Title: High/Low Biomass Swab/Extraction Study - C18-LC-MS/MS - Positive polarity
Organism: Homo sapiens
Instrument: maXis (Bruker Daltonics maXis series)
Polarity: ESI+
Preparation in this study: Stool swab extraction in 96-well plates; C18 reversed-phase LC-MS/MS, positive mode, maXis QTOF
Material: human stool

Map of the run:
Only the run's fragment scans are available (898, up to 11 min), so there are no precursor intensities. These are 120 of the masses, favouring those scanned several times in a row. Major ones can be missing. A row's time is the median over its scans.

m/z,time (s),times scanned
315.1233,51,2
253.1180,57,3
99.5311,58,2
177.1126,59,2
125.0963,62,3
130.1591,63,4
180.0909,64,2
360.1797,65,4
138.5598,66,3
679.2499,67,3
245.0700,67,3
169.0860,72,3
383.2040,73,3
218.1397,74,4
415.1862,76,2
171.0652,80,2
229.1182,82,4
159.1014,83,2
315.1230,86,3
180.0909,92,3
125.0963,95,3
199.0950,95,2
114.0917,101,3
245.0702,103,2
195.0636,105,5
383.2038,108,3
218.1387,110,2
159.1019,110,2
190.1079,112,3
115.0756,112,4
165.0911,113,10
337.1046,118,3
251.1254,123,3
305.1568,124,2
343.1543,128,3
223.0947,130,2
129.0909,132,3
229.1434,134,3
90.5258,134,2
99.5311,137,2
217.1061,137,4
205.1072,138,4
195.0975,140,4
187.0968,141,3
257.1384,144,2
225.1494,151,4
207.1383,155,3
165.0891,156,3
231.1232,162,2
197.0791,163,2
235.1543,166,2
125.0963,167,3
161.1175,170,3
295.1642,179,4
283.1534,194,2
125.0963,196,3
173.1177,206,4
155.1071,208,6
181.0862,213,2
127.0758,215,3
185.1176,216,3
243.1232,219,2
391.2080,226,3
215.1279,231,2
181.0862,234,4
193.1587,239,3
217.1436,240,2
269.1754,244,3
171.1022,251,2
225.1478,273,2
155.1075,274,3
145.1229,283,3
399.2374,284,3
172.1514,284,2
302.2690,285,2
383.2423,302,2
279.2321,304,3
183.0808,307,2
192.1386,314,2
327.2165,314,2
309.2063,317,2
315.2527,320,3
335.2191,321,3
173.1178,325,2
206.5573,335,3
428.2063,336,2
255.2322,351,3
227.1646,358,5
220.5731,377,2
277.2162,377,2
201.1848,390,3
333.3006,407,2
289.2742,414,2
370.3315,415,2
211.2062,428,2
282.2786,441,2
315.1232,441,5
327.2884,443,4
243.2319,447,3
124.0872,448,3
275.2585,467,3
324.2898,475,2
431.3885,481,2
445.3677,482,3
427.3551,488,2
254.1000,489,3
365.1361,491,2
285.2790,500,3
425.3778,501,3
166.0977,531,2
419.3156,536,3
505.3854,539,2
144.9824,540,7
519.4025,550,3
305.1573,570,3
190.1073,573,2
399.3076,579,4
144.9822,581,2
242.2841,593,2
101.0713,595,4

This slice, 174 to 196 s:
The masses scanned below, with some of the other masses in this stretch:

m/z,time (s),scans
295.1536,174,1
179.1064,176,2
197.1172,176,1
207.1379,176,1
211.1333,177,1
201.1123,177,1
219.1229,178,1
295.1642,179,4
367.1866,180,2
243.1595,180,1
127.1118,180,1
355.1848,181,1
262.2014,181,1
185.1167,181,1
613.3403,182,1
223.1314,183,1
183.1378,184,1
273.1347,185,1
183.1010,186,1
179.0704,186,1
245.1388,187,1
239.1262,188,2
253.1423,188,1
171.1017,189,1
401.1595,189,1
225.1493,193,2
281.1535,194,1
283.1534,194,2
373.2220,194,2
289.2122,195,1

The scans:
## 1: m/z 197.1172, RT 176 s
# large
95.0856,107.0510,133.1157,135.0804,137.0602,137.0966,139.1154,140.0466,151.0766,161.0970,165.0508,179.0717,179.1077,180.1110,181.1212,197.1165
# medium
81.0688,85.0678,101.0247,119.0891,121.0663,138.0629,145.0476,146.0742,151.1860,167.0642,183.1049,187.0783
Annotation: Composition C11H17O3+; not identified further.

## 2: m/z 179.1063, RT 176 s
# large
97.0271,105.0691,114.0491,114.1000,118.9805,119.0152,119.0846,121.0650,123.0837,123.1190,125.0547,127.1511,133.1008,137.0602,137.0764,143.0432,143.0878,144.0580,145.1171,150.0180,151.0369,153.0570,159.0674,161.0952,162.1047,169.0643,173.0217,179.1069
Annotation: Composition C11H15O2+; not identified further. Much of the strong signal is not assigned to this ion.

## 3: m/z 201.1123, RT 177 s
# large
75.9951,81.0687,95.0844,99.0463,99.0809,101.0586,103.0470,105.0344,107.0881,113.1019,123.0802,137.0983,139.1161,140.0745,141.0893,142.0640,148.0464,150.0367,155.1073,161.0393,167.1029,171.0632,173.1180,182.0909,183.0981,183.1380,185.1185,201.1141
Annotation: Composition C10H17O4+; not identified further.

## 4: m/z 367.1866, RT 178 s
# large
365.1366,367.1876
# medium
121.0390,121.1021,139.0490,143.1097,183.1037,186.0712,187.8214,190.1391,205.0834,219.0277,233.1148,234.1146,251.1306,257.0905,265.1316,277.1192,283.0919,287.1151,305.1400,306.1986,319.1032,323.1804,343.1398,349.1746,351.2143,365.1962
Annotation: Mass differences fit H2O to 349.1746. Low-mass fragments fit 121.1021 C9H13+. No confident formula. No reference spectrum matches.

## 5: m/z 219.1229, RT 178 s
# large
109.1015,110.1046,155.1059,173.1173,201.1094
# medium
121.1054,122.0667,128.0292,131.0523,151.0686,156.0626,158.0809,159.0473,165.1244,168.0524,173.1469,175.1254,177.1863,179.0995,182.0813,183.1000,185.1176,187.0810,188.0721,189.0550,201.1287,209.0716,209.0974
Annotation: Tentative composition C10H19O5+. Much of the strong signal is not assigned to this ion.

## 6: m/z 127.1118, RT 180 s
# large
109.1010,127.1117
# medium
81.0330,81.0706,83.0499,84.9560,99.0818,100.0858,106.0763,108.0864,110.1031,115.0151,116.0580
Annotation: C8H15O+; most likely C8H14O as [M+H]+. No structure assigned.
Assigned peaks: 81.0706 C6H9+ (loss of C2H6O); 83.0499 C5H7O+ (loss of C3H8); 99.0818 C6H11O+ (loss of C2H4); 109.1010 C8H13+ (loss of H2O); 127.1117 C8H15O+ precursor

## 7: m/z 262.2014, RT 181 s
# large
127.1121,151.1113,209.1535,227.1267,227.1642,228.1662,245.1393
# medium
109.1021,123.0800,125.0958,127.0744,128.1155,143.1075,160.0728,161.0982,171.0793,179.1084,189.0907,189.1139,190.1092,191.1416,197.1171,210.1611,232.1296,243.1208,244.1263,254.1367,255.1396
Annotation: C13H28NO4+; most likely C13H24O4 as [M+NH4]+. No structure assigned.
Assigned peaks: 109.1021 C8H13+; 123.0800 C8H11O+; 125.0958 C8H13O+; 127.0744 C7H11O2+; 127.1121 C8H15O+; 143.1075 C8H15O2+; 151.1113 C10H15O+; 189.1139 C9H17O4+ (loss of C4H11N); 190.1092 C8H16NO4+ (loss of C5H12); 191.1416 C13H19O+; 209.1535 C13H21O2+ (loss of 2 H2O + NH3); 227.1642 C13H23O3+ (loss of H2O + NH3)

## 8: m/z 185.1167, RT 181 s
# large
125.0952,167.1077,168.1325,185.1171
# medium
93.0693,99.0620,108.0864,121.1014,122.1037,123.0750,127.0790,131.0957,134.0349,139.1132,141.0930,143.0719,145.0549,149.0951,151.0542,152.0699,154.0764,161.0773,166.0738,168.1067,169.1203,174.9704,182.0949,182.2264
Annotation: Tentative composition C10H17O3+.

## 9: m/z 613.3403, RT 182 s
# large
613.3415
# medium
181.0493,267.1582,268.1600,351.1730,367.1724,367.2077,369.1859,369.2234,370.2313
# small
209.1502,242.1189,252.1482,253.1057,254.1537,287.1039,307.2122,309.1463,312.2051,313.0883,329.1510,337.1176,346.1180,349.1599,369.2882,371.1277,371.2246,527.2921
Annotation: Tentative composition C26H54NaO14+. Another ion of the same compound would help confirm this.

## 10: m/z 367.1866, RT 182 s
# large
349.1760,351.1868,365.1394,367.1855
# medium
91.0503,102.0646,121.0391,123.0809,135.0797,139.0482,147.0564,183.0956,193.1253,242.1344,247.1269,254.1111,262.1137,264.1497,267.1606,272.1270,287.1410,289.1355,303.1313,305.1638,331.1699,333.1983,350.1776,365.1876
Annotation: Mass differences fit H2O to 349.1760, H2S to 333.1983. No confident formula. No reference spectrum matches.

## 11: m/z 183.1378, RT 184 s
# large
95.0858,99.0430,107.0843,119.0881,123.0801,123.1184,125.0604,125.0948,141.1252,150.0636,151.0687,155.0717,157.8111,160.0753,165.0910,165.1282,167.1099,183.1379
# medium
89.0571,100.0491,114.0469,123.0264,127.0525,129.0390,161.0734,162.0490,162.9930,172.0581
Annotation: Tentative composition C11H19O2+. Much of the strong signal is not assigned to this ion.

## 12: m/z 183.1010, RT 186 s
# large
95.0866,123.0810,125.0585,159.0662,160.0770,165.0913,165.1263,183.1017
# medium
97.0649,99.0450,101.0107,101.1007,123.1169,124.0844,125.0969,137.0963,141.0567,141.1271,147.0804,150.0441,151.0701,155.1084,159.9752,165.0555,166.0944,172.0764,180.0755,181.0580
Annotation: Composition C10H15O3+; not identified further.

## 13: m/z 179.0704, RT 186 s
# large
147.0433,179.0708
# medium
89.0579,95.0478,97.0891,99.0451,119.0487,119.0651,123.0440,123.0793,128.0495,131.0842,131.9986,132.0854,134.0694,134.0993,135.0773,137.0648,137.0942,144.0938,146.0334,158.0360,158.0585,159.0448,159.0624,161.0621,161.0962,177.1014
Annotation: Composition C10H11O3+; not identified further.

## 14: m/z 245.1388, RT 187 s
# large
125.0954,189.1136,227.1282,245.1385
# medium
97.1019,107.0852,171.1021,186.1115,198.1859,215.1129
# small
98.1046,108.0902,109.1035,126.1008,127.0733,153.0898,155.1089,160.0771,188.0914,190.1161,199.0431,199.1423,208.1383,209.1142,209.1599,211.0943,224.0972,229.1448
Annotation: Tentative composition C12H21O5+.

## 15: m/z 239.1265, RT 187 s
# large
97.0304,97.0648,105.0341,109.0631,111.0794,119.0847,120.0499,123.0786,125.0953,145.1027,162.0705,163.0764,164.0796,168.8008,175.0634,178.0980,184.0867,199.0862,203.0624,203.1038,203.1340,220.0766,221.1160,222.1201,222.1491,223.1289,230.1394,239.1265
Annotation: Tentative composition C13H19O4+. This scan alone may not settle the call.

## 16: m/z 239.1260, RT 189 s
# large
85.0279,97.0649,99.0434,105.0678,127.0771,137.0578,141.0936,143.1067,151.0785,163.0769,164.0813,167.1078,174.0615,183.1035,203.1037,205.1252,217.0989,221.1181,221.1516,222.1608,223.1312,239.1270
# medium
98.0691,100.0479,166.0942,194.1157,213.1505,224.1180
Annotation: Tentative composition C13H19O4+. This scan alone may not settle the call. Much of the strong signal is not assigned to this ion.

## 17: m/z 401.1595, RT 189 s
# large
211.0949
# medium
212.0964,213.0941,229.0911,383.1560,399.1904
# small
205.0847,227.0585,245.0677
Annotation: Tentatively syringaresinol, COc1cc(C2OCC3C(c4cc(OC)c(O)c(OC)c4)OCC23)cc(OC)c1O (C22H26O8, [M+H-H2O]+).
Chance of each structure for C22H26O8 [M+H-H2O]+: syringaresinol, COc1cc(C2OCC3C(c4cc(OC)c(O)c(OC)c4)OCC23)cc(OC)c1O, p=0.55; not listed, p=0.45
Assigned peaks: 205.0847 C12H13O3+; 211.0949 C11H15O4+; 245.0677 C10H13O7+

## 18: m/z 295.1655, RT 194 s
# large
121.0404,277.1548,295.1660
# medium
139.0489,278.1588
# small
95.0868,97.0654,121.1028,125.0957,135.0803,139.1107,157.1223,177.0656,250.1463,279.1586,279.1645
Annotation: Tentative composition C15H23N2O4+. The call may need more than this one scan.
Assigned peaks: 95.0868 C7H11+; 97.0654 C6H9O+; 121.0404 C6H5N2O+; 121.1028 C9H13+; 125.0957 C8H13O+; 135.0803 C9H11O+; 139.0489 C6H7N2O2+; 139.1107 C9H15O+; 157.1223 C9H17O2+; 177.0656 C9H9N2O2+; 250.1463 C14H20NO3+ (loss of CH3NO); 277.1548 C15H21N2O3+ (loss of H2O); 295.1660 C15H23N2O4+ precursor

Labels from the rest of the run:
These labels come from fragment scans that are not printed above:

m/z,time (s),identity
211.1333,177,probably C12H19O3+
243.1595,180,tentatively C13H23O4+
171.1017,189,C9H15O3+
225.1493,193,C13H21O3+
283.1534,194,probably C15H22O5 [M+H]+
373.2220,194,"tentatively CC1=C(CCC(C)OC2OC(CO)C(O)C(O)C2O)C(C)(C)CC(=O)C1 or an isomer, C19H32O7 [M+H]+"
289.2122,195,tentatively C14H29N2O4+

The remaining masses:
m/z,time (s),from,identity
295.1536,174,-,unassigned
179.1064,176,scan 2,probably C11H15O2+ (the spectrum may be mixed)
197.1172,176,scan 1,probably C11H17O3+
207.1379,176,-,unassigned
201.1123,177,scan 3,probably C10H17O4+
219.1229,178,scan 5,tentatively C10H19O5+ (the spectrum may be mixed)
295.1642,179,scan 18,tentatively C15H23N2O4+
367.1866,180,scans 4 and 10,unassigned
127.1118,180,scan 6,probably C8H14O [M+H]+
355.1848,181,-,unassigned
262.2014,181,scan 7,probably C13H24O4 [M+NH4]+
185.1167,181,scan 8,tentatively C10H17O3+
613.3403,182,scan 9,tentatively C26H54NaO14+
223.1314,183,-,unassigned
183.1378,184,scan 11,tentatively C11H19O2+ (the spectrum may be mixed)
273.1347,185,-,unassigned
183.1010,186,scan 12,probably C10H15O3+
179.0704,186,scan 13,probably C10H11O3+
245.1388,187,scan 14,tentatively C12H21O5+
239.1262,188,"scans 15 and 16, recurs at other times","tentatively C13H19O4+ (perhaps background, or a peak's tail)"
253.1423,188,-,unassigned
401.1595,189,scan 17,"tentatively syringaresinol, C22H26O8 [M+H-H2O]+"
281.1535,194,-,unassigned